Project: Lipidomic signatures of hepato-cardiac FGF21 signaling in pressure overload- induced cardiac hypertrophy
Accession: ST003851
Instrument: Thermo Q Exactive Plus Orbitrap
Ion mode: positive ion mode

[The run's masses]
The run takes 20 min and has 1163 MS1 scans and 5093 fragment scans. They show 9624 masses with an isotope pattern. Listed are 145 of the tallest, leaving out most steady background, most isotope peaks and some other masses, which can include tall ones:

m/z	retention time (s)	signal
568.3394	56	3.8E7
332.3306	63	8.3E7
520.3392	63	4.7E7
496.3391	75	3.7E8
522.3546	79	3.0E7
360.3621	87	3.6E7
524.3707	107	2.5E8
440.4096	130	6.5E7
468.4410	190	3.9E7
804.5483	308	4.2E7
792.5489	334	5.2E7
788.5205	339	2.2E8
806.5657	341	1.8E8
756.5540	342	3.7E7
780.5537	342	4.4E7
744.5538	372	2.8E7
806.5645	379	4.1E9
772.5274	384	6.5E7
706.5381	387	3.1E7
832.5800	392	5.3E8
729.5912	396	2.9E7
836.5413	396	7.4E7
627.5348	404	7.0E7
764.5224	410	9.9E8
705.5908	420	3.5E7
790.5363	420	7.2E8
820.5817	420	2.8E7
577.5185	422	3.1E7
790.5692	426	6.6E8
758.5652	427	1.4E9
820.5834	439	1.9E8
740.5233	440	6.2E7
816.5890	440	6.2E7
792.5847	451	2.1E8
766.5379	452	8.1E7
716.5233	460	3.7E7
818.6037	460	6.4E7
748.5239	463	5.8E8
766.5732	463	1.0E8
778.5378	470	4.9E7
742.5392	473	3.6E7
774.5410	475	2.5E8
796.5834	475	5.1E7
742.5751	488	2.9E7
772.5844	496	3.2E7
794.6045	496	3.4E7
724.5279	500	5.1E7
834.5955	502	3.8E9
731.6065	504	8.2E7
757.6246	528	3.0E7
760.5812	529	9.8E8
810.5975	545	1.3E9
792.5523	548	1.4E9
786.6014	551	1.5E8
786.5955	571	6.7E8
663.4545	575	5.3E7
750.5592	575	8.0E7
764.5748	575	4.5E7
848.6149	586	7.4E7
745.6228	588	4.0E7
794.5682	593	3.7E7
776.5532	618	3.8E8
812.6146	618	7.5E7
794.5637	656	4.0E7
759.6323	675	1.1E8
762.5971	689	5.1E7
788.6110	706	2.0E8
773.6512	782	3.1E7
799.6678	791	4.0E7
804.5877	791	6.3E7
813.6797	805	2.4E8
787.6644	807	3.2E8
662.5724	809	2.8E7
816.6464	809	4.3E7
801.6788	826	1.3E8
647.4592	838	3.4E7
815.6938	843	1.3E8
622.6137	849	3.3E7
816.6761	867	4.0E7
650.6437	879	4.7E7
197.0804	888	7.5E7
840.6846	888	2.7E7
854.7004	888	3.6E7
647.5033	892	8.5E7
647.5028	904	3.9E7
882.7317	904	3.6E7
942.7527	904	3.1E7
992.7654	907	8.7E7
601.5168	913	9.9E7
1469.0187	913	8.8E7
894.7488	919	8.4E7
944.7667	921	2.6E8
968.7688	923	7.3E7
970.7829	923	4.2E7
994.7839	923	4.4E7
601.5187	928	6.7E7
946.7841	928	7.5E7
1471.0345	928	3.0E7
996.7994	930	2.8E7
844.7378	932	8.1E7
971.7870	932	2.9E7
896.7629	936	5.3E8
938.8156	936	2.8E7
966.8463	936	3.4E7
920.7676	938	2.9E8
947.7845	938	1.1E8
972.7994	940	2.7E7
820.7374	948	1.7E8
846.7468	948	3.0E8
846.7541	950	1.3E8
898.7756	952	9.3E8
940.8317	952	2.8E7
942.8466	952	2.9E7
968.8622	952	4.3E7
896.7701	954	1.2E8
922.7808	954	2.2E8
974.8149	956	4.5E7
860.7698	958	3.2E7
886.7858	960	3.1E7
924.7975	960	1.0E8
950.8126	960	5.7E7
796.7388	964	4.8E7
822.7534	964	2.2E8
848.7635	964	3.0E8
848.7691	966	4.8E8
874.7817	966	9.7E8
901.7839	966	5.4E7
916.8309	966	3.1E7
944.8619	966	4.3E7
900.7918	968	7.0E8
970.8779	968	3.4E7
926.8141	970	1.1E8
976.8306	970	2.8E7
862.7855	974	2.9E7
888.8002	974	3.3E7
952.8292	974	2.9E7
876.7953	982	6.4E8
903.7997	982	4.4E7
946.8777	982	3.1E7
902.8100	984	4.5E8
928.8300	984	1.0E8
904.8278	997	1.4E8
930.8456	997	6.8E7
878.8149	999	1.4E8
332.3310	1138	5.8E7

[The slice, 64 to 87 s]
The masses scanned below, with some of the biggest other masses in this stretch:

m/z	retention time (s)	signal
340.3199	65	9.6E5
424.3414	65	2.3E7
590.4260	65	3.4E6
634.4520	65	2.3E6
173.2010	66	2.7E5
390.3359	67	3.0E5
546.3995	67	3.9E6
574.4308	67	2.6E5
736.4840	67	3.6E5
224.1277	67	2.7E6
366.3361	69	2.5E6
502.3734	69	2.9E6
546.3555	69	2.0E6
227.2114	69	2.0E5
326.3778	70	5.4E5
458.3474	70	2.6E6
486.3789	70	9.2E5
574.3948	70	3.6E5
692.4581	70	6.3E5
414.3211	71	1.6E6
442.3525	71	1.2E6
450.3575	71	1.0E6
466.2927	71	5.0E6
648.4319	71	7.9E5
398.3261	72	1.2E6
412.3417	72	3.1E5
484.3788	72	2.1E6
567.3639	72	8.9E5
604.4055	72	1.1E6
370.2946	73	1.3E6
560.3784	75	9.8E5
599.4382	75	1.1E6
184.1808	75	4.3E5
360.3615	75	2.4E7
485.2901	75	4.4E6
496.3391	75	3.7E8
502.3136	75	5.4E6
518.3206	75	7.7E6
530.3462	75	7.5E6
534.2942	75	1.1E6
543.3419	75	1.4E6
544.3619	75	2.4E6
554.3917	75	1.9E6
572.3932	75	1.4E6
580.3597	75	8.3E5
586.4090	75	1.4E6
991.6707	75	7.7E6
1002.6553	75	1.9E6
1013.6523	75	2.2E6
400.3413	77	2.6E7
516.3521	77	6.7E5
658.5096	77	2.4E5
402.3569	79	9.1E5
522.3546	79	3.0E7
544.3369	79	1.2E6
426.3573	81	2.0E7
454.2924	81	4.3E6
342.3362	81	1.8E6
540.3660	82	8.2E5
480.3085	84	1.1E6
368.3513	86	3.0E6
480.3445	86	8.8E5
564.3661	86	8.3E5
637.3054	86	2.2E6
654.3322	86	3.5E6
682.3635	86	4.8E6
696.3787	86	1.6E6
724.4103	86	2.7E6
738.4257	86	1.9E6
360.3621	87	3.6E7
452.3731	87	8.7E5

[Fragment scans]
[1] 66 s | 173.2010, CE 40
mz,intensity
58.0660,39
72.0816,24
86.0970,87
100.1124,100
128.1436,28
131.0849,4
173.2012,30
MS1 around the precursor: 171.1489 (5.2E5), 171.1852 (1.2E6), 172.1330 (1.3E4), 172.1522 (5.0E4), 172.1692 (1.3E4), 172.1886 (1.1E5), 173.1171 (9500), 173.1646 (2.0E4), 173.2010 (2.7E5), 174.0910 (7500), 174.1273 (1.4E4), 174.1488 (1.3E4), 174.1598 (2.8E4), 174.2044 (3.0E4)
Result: C10H25N2+; most likely C10H24N2 as [M+H]+. No structure assigned. (p = 0.97).
Structure candidates for C10H24N2 [M+H]+, most likely first:
1-N,1-N,3-N-triethylbutane-1,3-diamine, CCNC(C)CCN(CC)CC, p=0.14
other, p=0.86
Assigned peaks:
58.0660 C3H8N+
72.0816 C4H10N+
86.0970 C5H12N+
100.1124 C6H14N+
128.1436 C8H18N+
173.2012 C10H25N2+ precursor

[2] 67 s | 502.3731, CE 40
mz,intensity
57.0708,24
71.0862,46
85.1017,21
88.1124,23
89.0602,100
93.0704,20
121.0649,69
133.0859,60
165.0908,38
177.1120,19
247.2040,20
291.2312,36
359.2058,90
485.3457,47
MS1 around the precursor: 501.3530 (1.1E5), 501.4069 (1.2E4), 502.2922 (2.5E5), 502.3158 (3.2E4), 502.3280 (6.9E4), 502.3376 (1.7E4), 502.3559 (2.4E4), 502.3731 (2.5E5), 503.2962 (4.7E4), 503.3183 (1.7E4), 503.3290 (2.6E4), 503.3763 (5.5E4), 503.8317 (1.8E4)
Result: Composition C27H52NO7+; not identified further. (p = 1.00). Likely class: Benzene and substituted derivatives.
Assigned peaks:
57.0708 C4H9+
71.0862 C5H11+
85.1017 C6H13+
93.0704 C7H9+
121.0649 C8H9O+
165.0908 C10H13O2+
359.2058 C18H31O7+

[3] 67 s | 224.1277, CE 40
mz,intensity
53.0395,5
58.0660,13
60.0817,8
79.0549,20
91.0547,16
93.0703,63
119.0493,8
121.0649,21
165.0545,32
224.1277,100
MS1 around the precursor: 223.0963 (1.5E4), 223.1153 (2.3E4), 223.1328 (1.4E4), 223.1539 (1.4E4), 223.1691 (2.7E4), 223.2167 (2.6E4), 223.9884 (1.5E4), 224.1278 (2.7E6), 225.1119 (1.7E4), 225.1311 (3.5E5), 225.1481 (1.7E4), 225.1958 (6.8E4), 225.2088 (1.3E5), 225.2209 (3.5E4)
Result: Composition C12H18NO3+; not identified further. (p = 1.00).
Structure candidates for C12H18NO3 [M]+, most likely first:
tyrosine betaine, C[N+](C)(C)C(Cc1ccc(O)cc1)C(=O)O, p=0.10
C[N+](C)(C)CC(OC(=O)O)c1ccccc1 (in silico), p=0.05
other, p=0.85
Assigned peaks:
53.0395 C4H5+
58.0660 C3H8N+
60.0817 C3H10N+
79.0549 C6H7+
91.0547 C7H7+
93.0703 C7H9+
119.0493 C8H7O+
121.0649 C8H9O+
165.0545 C9H9O3+
224.1277 C12H18NO3+ precursor

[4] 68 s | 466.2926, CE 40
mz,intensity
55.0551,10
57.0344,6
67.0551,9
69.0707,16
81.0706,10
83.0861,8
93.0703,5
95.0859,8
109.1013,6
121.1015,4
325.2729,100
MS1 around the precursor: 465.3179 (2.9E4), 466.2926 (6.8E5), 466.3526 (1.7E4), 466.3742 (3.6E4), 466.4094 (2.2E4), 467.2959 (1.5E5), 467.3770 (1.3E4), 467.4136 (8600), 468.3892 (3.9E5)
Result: Lipid: LPE 17:1 (C22H44NO7P, [M+H]+).
Assigned peaks:
55.0551 C4H7+
57.0344 C3H5O+
67.0551 C5H7+
69.0707 C5H9+
81.0706 C6H9+
83.0861 C6H11+
93.0703 C7H9+
95.0859 C7H11+
109.1013 C8H13+
121.1015 C9H13+
325.2729 C20H37O3+

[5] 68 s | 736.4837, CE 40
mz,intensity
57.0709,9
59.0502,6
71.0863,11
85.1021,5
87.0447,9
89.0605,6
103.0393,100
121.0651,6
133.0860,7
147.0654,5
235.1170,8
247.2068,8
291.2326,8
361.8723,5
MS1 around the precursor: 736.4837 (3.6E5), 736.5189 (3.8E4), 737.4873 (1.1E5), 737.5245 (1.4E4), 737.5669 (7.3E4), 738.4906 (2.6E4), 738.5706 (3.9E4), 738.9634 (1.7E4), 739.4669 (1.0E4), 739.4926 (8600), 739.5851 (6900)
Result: C37H70NO13+; most likely C37H66O13 as [M+NH4]+. No structure assigned. (p = 0.97).
Structure candidates for C37H66O13 [M+NH4]+, most likely first:
CCCCCCCCCc1ccc(OCCOCCOCCOCCOCCOCCOCCOCCOCCOCCOCC(=O)O)cc1, p=0.45
CCC(C)CCC(CC)c1ccc(OCCOCCOCCOCCOCCOCCOCCOCCOCCOCCOCC(=O)O)cc1, p=0.07
other, p=0.48
Assigned peaks:
57.0709 C4H9+
59.0502 C3H7O+
71.0863 C5H11+
85.1021 C6H13+
87.0447 C4H7O2+
89.0605 C4H9O2+
103.0393 C4H7O3+
121.0651 C8H9O+
133.0860 C6H13O3+
147.0654 C6H11O4+
235.1170 C10H19O6+
247.2068 C17H27O+
291.2326 C19H31O2+

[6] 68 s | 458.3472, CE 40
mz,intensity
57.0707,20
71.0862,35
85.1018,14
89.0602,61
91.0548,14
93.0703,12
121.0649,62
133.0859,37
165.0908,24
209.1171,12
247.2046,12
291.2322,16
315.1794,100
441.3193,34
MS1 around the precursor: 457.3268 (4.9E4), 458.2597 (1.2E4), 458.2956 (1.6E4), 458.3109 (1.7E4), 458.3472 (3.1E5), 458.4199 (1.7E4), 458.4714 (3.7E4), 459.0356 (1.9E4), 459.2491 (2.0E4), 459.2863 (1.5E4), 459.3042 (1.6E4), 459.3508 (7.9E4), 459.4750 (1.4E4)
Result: Composition C25H48NO6+; not identified further. (p = 1.00).
Assigned peaks:
57.0707 C4H9+
71.0862 C5H11+
85.1018 C6H13+
91.0548 C7H7+
93.0703 C7H9+
121.0649 C8H9O+
165.0908 C10H13O2+
209.1171 C12H17O3+
315.1794 C16H27O6+

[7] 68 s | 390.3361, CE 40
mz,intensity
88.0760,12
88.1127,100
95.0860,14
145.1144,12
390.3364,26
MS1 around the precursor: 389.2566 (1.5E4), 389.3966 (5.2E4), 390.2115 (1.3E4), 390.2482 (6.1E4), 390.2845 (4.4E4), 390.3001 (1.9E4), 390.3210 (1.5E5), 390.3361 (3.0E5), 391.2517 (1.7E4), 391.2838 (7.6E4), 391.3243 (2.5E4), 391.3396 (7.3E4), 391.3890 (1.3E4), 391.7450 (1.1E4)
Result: Tentative composition C25H44NO2+. (p = 0.83).
Assigned peaks:
88.0760 C4H10NO+
88.1127 C5H14N+
95.0860 C7H11+
390.3364 C25H44NO2+ precursor

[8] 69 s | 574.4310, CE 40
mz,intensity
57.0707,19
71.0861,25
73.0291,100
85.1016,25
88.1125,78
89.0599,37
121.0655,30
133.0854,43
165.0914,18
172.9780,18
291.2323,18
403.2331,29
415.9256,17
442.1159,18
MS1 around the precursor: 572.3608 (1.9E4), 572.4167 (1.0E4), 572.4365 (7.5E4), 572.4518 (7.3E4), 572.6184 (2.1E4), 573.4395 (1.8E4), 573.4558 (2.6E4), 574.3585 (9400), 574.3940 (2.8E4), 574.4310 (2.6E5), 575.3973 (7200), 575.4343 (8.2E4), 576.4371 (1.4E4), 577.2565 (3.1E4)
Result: Tentative composition C31H60NO8+. (p = 0.82).
Assigned peaks:
57.0707 C4H9+
71.0861 C5H11+
73.0291 C3H5O2+
85.1016 C6H13+
121.0655 C8H9O+
165.0914 C10H13O2+
291.2323 C19H31O2+
403.2331 C20H35O8+

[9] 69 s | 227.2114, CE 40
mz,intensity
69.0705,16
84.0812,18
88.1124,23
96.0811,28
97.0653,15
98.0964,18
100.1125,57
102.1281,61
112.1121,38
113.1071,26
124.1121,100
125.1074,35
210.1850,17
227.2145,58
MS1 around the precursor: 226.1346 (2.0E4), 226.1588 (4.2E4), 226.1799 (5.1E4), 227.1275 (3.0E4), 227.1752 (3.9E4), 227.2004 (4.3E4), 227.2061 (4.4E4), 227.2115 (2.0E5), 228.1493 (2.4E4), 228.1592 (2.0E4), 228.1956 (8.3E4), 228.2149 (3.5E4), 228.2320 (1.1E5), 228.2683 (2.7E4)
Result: Tentative formulas, best first: C13H27N2O+ 0.95. The first would be C13H26N2O as [M+H]+. Under C13H27N2O+: peaks explained: 210.1850 C13H24NO+, 125.1074 C7H13N2+, 124.1121 C8H14N+, 113.1071 C6H13N2+, 112.1121 C7H14N+, 102.1281 C6H16N+, 100.1125 C6H14N+, 98.0964 C6H12N+, 97.0653 C6H9O+, 96.0811 C6H10N+, 88.1124 C5H14N+, 84.0812 C5H10N+, 69.0705 C5H9+. The spectrum may be mixed.

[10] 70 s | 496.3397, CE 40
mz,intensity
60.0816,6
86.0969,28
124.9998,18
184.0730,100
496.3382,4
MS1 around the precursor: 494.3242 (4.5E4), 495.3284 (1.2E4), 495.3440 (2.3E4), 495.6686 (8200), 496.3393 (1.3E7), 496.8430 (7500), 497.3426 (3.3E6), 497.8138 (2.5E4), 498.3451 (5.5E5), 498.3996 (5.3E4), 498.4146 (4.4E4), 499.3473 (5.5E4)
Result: [M+H]+ of LPC 16:0, C24H50NO7P (rule-based lipid annotation).
Assigned peaks:
60.0816 C3H10N+
86.0969 C5H12N+
124.9998 C2H6O4P+
184.0730 C5H15NO4P+
496.3382 C24H51NO7P+ precursor

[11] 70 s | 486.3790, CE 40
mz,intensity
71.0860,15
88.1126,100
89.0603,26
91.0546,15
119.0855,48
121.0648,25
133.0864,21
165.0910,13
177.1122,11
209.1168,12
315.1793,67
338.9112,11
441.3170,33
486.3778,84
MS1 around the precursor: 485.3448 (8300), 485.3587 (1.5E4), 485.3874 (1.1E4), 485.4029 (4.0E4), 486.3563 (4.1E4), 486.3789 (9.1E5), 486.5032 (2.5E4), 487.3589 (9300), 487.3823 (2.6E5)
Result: Tentative composition C27H52NO6+. (p = 0.70).
Assigned peaks:
71.0860 C5H11+
91.0546 C7H7+
119.0855 C9H11+
121.0648 C8H9O+
165.0910 C10H13O2+
209.1168 C12H17O3+
486.3778 C27H52NO6+ precursor

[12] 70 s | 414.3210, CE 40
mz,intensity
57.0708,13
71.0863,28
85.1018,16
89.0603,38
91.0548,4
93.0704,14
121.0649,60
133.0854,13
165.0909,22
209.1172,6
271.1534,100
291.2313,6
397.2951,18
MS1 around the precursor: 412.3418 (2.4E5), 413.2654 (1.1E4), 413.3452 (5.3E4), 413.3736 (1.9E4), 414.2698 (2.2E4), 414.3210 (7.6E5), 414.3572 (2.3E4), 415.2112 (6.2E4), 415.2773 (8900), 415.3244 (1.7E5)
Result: C23H44NO5+; most likely C23H40O5 as [M+NH4]+. No structure assigned. (p = 0.98).
Assigned peaks:
57.0708 C4H9+
71.0863 C5H11+
85.1018 C6H13+
91.0548 C7H7+
93.0704 C7H9+
121.0649 C8H9O+
165.0909 C10H13O2+
209.1172 C12H17O3+
271.1534 C14H23O5+
397.2951 C23H41O5+

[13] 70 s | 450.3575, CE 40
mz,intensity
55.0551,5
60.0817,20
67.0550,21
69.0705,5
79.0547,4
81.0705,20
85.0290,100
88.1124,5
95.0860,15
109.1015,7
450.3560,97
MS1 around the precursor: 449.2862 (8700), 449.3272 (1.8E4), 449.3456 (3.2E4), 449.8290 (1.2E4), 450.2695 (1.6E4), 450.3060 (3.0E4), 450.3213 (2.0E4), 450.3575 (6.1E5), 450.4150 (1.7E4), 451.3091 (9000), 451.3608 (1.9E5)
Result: [M+H]+ of CAR 20:3, C27H47NO4 (rule-based lipid annotation).
Assigned peaks:
55.0551 C4H7+
60.0817 C3H10N+
67.0550 C5H7+
69.0705 C5H9+
79.0547 C6H7+
81.0705 C6H9+
85.0290 C4H5O2+
88.1124 C5H14N+
95.0860 C7H11+
109.1015 C8H13+
450.3560 C27H48NO4+ precursor

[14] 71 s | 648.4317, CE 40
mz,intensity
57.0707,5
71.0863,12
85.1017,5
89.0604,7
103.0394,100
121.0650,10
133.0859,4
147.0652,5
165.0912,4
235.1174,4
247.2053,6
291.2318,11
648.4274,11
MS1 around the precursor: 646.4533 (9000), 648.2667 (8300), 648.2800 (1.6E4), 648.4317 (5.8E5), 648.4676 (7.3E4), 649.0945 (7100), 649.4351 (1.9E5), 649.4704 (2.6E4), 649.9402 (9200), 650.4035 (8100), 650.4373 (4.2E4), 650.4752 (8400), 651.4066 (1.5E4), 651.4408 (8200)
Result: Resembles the [M+NH4]+ spectrum of Nonoxynol-9 (CCCCCCCCCc1ccc(OCCOCCOCCOCCOCCOCCOCCOCCOCCO)cc1, m/z 634.4525); the precursor differs by +O -H2. Ion C33H62NO11+, neutral C33H58O11. The scaffold is a hypothesis.
Assigned peaks:
57.0707 C4H9+
71.0863 C5H11+
85.1017 C6H13+
89.0604 C4H9O2+
103.0394 C4H7O3+
121.0650 C8H9O+
133.0859 C6H13O3+
147.0652 C6H11O4+
165.0912 C10H13O2+
235.1174 C10H19O6+
247.2053 C17H27O+
291.2318 C19H31O2+
648.4274 C33H62NO11+ precursor

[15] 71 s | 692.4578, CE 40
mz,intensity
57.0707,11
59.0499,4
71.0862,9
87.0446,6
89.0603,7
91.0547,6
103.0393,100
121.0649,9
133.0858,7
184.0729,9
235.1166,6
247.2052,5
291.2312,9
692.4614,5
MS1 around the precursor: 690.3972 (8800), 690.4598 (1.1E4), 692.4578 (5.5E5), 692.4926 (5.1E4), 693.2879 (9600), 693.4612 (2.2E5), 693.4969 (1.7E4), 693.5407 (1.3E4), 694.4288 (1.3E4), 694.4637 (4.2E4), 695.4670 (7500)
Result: [M+NH4]+ of C35H62O12; a weak lead is CCCCCCCCCc1ccc(OCCOCCOCCOCCOCCOCCOCCOCCOCCOCC(=O)O)cc1 or something close to it. (p = 0.52).
Structure candidates for C35H62O12 [M+NH4]+, most likely first:
CCCCCCCCCc1ccc(OCCOCCOCCOCCOCCOCCOCCOCCOCCOCC(=O)O)cc1, p=0.42
CCC(C)CCC(CC)c1ccc(OCCOCCOCCOCCOCCOCCOCCOCCOCCOCC(=O)O)cc1, p=0.06
other, p=0.52
Assigned peaks:
57.0707 C4H9+
59.0499 C3H7O+
71.0862 C5H11+
87.0446 C4H7O2+
89.0603 C4H9O2+
91.0547 C7H7+
103.0393 C4H7O3+
121.0649 C8H9O+
133.0858 C6H13O3+
247.2052 C17H27O+
291.2312 C19H31O2+
692.4614 C35H66NO12+ precursor

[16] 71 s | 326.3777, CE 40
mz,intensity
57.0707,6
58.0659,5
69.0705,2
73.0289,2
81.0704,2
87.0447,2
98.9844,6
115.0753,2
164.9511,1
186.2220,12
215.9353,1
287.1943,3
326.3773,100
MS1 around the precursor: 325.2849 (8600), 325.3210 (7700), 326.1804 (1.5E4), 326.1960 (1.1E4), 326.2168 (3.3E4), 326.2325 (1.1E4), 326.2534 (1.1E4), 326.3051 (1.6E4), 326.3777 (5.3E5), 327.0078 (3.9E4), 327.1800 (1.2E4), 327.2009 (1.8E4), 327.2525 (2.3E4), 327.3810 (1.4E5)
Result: [M]+ of C22H48N; probably Didecyl-dimethylammonium, CCCCCCCCCC[N+](C)(C)CCCCCCCCCC or a near isomer. (p = 0.88). Likely class: Organonitrogen compounds.
Assigned peaks:
57.0707 C4H9+
58.0659 C3H8N+
69.0705 C5H9+
186.2220 C12H28N+
326.3773 C22H48N+ precursor

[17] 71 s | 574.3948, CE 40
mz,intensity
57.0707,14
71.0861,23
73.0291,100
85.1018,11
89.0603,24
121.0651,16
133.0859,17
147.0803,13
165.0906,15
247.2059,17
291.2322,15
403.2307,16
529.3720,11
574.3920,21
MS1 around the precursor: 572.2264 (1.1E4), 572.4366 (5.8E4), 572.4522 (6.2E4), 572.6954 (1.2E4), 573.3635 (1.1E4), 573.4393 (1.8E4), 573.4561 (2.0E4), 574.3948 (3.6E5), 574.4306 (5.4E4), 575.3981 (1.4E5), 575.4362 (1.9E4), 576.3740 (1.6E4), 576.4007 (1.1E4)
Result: [M+NH4]+ of C30H52O9; a weak lead is CCCCCCCCCc1ccc(OCCOCCOCCOCCOCCOCCOCCC(=O)O)cc1 or something close to it. (p = 0.52).
Structure candidates for C30H52O9 [M+NH4]+, most likely first:
CCCCCCCCCc1ccc(OCCOCCOCCOCCOCCOCCOCCC(=O)O)cc1, p=0.21
CCCCCCCCCc1ccc(OCCOCCOCCOCCOCCOCCOCCOC=O)cc1 (in silico), p=0.05
other, p=0.74
Assigned peaks:
57.0707 C4H9+
71.0861 C5H11+
73.0291 C3H5O2+
85.1018 C6H13+
89.0603 C4H9O2+
121.0651 C8H9O+
133.0859 C6H13O3+
147.0803 C10H11O+
165.0906 C10H13O2+
247.2059 C17H27O+
291.2322 C19H31O2+
574.3920 C30H56NO9+ precursor

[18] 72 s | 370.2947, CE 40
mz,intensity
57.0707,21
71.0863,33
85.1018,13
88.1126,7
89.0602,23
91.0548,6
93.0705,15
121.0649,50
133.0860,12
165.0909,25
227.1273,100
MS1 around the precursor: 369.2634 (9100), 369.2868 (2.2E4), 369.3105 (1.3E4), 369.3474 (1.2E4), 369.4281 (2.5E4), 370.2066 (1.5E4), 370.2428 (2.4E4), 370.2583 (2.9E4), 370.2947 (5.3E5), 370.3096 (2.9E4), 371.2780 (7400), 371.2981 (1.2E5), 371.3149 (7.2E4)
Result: Composition C21H40NO4+; not identified further. (p = 1.00). Likely class: Phenol ethers.
Assigned peaks:
57.0707 C4H9+
71.0863 C5H11+
85.1018 C6H13+
91.0548 C7H7+
93.0705 C7H9+
121.0649 C8H9O+
165.0909 C10H13O2+
227.1273 C12H19O4+

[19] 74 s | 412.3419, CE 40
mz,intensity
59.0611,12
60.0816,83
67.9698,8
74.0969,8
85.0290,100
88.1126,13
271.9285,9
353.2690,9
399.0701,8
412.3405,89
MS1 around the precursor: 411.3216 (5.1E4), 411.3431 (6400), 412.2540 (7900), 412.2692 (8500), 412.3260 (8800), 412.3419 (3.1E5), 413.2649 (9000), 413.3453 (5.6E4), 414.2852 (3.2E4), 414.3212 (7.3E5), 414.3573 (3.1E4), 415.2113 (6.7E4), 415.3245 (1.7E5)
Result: Fragments are those of a acylcarnitine. Mass fits CAR 17:1, C24H45NO4, as [M+H]+.
Assigned peaks:
60.0816 C3H10N+
74.0969 C4H12N+
85.0290 C4H5O2+
88.1126 C5H14N+
353.2690 C21H37O4+
412.3405 C24H46NO4+ precursor

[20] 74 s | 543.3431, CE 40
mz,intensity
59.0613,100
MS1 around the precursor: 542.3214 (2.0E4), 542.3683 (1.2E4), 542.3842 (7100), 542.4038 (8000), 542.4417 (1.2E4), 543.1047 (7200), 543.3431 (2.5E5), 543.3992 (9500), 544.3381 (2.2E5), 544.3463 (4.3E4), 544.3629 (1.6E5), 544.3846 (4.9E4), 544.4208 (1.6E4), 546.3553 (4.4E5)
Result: Composition C31H47N2O6+; not identified further. This ion alone may not settle the call. (p = 0.94).
Assigned peaks:
59.0613 C2H7N2+

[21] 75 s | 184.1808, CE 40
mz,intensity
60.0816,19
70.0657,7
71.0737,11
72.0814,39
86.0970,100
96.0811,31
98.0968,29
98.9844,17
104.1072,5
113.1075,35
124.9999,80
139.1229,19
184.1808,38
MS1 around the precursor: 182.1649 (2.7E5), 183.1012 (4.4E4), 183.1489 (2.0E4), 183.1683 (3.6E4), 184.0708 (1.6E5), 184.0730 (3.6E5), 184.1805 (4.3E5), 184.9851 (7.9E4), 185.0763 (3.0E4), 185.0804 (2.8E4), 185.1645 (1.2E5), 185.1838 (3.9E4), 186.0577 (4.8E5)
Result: Composition C10H22N3+; not identified further. (p = 0.98).
Assigned peaks:
60.0816 C3H10N+
70.0657 C4H8N+
72.0814 C4H10N+
86.0970 C5H12N+
96.0811 C6H10N+
98.0968 C6H12N+
113.1075 C6H13N2+
139.1229 C8H15N2+
184.1808 C10H22N3+ precursor

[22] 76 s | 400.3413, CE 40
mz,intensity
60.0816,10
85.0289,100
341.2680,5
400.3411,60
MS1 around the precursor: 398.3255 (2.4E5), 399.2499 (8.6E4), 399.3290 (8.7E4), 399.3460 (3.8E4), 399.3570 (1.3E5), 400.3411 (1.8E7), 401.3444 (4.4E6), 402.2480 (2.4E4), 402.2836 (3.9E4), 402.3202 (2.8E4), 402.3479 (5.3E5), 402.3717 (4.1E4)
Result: Composition C23H46NO4+; not identified further. (p = 1.00).
Assigned peaks:
60.0816 C3H10N+
85.0289 C4H5O2+
341.2680 C20H37O4+
400.3411 C23H46NO4+ precursor

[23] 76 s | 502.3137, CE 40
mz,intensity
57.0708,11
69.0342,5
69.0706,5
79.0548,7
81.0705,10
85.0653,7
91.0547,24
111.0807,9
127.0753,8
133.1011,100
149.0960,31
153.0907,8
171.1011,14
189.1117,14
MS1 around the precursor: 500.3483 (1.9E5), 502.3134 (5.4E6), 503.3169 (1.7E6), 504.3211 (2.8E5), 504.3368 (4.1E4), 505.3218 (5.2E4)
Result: [M+NH4]+ of C29H40O6; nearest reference CCCc1ccc(C2OC(C(O)CO)C3OC(c4ccc(CCC)cc4)OC(CCC)C3O2)cc1, or a close isomer.
Assigned peaks:
79.0548 C6H7+
85.0653 C5H9O+
91.0547 C7H7+
133.1011 C10H13+
149.0960 C10H13O+
153.0907 C9H13O2+
189.1117 C9H17O4+

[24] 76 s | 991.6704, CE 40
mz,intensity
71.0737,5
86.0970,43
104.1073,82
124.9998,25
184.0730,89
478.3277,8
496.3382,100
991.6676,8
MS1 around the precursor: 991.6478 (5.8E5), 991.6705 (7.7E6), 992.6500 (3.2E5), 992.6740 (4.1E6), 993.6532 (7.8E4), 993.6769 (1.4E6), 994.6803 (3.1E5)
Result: Appears at about the same time as scan 10, and together they fit one molecule, C24H50NO7P, as [M+H]+ there and [2M+H]+ here. So this ion is probably C48H101N2O14P2+.
Assigned peaks:
86.0970 C5H12N+
104.1073 C5H14NO+
124.9998 C2H6O4P+
184.0730 C5H15NO4P+
991.6676 C48H101N2O14P2+ precursor

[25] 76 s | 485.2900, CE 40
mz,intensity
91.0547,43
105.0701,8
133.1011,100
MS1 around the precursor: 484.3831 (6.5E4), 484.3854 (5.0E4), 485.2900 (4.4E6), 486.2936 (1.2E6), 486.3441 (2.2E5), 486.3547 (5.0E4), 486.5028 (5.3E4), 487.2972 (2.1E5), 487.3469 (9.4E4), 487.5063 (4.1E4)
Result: C29H40O6, [M+H]+: CCCc1ccc(C2OC(C(O)CO)C3OC(c4ccc(CCC)cc4)OC(CCC)C3O2)cc1 or an isomer (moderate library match).
Assigned peaks:
91.0547 C7H7+
105.0701 C8H9+
133.1011 C10H13+

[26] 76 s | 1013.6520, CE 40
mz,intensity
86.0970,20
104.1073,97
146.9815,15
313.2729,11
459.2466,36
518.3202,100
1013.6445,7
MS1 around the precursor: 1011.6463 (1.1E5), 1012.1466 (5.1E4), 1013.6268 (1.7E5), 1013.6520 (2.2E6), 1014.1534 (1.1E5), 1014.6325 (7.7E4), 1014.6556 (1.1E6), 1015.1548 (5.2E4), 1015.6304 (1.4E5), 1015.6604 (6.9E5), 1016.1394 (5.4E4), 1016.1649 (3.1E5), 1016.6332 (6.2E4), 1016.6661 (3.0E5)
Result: Elutes with scan 10, and together they fit one molecule, C24H50NO7P, as [M+H]+ there and [2M+Na]+ here. So this ion is probably C48H100N2NaO14P2+.
Assigned peaks:
86.0970 C5H12N+
104.1073 C5H14NO+
313.2729 C19H37O3+

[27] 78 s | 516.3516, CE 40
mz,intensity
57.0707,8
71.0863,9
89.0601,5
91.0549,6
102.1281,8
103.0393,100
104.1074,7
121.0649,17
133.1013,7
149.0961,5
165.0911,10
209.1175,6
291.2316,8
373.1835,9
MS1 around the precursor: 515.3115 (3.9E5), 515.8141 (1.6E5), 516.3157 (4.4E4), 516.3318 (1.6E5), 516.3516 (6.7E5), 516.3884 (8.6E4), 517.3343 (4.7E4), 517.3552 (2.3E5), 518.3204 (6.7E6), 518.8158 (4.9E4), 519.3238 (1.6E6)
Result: C27H50NO8+; most likely C27H46O8 as [M+NH4]+. No structure assigned. (p = 0.90).
Structure candidates for C27H46O8 [M+NH4]+, most likely first:
CCCCCCCCCc1ccc(OCCOCCOCCOCCOCCOCC(=O)O)cc1, p=0.32
CCCCCCC(C)(C)c1ccc(OCCOCCOCCOCCOCCOCC(=O)O)cc1 (in silico), p=0.06
CCC(C)CCC(CC)c1ccc(OCCOCCOCCOCCOCCOCC(=O)O)cc1, p=0.04
other, p=0.58
Assigned peaks:
57.0707 C4H9+
71.0863 C5H11+
91.0549 C7H7+
103.0393 C4H7O3+
121.0649 C8H9O+
133.1013 C10H13+
149.0961 C10H13O+
165.0911 C10H13O2+
209.1175 C12H17O3+
291.2316 C19H31O2+

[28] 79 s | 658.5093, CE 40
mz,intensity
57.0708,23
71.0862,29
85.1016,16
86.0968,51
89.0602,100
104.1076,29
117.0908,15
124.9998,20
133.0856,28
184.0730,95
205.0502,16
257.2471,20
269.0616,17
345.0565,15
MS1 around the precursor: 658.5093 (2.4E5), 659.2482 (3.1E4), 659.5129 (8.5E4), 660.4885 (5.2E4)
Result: Low-mass fragments fit 104.1076 C5H14NO+, 89.0602 C4H9O2+, 86.0968 C5H12N+, 85.1016 C6H13+, 71.0862 C5H11+, 57.0708 C4H9+. Commonly read as 104.1076 (choline), 89.0602 (polyethylene glycol unit), though other structures fit.

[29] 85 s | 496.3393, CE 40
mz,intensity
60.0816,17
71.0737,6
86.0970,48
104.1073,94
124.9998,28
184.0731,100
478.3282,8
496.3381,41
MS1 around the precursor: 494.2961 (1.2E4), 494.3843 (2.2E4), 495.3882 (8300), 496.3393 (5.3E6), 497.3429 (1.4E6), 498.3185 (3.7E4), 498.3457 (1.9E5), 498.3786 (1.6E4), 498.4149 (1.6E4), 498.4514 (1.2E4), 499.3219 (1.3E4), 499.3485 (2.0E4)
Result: [M+H]+ of LPC 16:0, C24H50NO7P (rule-based lipid annotation).
Assigned peaks:
60.0816 C3H10N+
86.0970 C5H12N+
104.1073 C5H14NO+
124.9998 C2H6O4P+
184.0731 C5H15NO4P+
478.3282 C24H49NO6P+
496.3381 C24H51NO7P+ precursor

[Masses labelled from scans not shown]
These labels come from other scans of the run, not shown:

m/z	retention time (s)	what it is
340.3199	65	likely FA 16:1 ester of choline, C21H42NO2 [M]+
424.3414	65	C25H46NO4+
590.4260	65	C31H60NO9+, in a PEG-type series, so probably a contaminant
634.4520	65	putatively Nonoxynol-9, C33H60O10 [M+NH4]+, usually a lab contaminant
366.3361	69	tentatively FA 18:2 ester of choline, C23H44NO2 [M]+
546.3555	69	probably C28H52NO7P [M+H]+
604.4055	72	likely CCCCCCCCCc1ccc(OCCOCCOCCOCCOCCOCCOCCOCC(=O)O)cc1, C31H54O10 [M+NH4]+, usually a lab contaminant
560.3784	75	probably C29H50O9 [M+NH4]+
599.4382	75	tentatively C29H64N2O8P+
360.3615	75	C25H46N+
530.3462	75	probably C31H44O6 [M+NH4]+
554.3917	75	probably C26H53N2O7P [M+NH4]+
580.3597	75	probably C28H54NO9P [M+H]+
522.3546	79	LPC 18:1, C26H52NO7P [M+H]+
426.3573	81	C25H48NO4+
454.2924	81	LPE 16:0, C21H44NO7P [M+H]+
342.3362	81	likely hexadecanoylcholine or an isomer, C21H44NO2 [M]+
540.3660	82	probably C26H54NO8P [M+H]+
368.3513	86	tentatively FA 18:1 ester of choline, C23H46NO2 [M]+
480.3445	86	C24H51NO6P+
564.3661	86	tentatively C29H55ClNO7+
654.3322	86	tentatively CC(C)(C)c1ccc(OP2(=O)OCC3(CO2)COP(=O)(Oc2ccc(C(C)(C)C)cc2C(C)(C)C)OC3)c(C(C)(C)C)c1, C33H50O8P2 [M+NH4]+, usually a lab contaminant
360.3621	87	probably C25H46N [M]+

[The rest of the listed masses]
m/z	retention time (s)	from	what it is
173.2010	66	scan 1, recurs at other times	probably C10H24N2 [M+H]+ (perhaps background, or a peak's tail)
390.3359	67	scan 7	tentatively C25H44NO2+
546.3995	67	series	probably a PEG-type polymer or detergent, one of a series 44.026 Da apart in neutral mass
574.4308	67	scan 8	tentatively C31H60NO8+
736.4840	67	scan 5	probably C37H66O13 [M+NH4]+
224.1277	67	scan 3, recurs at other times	C12H18NO3+ (perhaps background, or a peak's tail)
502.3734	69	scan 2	C27H52NO7+, in a PEG-type series, so probably a contaminant
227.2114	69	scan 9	no label
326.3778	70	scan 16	likely Didecyl-dimethylammonium or an isomer, C22H48N [M]+, usually a lab contaminant
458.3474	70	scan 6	C25H48NO6+, in a PEG-type series, so probably a contaminant
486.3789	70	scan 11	tentatively C27H52NO6+
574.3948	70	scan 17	tentatively CCCCCCCCCc1ccc(OCCOCCOCCOCCOCCOCCOCCC(=O)O)cc1 or an isomer, C30H52O9 [M+NH4]+, usually a lab contaminant
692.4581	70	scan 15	tentatively CCCCCCCCCc1ccc(OCCOCCOCCOCCOCCOCCOCCOCCOCCOCC(=O)O)cc1 or an isomer, C35H62O12 [M+NH4]+, usually a lab contaminant
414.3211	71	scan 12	probably C23H40O5 [M+NH4]+, in a PEG-type series, so probably a contaminant
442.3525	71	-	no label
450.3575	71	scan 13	CAR 20:3, C27H47NO4 [M+H]+
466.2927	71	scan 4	LPE 17:1, C22H44NO7P [M+H]+
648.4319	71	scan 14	probably C33H58O11 [M+NH4]+
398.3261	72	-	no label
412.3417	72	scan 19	CAR 17:1, C24H45NO4 [M+H]+
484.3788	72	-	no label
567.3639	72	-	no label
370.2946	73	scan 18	C21H40NO4+, in a PEG-type series, so probably a contaminant
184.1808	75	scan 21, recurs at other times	C10H22N3+ (perhaps background, or a peak's tail)
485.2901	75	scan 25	tentatively CCCc1ccc(C2OC(C(O)CO)C3OC(c4ccc(CCC)cc4)OC(CCC)C3O2)cc1 or an isomer, C29H40O6 [M+H]+
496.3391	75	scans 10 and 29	LPC 16:0, C24H50NO7P [M+H]+
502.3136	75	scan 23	tentatively CCCc1ccc(C2OC(C(O)CO)C3OC(c4ccc(CCC)cc4)OC(CCC)C3O2)cc1 or an isomer, C29H40O6 [M+NH4]+
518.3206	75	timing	probably [M+Na]+ of the molecule that gives 496.3391 (LPC 16:0)
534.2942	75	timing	probably [M+K]+ of the molecule that gives 496.3391 (LPC 16:0)
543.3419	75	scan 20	probably C31H47N2O6+
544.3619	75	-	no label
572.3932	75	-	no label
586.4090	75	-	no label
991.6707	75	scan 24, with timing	probably [2M+H]+ of the molecule that gives 496.3391 (LPC 16:0)
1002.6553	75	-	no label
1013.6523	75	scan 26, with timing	probably [2M+Na]+ of the molecule that gives 496.3391 (LPC 16:0)
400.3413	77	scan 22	C23H46NO4+
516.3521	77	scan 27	probably C27H46O8 [M+NH4]+
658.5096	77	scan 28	no label
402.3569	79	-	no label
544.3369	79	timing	probably [M+Na]+ of the molecule that gives 522.3546 (LPC 18:1)
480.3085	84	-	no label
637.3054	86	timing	probably [M+H]+ of the molecule that gives 654.3322 (C33H50O8P2), usually a lab contaminant
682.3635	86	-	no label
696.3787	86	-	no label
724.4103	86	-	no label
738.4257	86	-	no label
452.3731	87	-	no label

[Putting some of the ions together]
- At 75 s, 5 masses probably come from one molecule, LPC 16:0 (C24H50NO7P): 496.3391 [M+H]+, 518.3206 [M+Na]+, 534.2942 [M+K]+, 991.6707 [2M+H]+ and 1013.6523 [2M+Na]+.
- At 79 s, 2 masses probably come from one molecule, LPC 18:1 (C26H52NO7P): 522.3546 [M+H]+ and 544.3369 [M+Na]+.
- At 86 s, 2 masses probably come from one molecule, tentatively CC(C)(C)c1ccc(OP2(=O)OCC3(CO2)COP(=O)(Oc2ccc(C(C)(C)C)cc2C(C)(C)C)OC3)c(C(C)(C)C)c1 (C33H50O8P2), usually a lab contaminant: 654.3322 [M+NH4]+ and 637.3054 [M+H]+.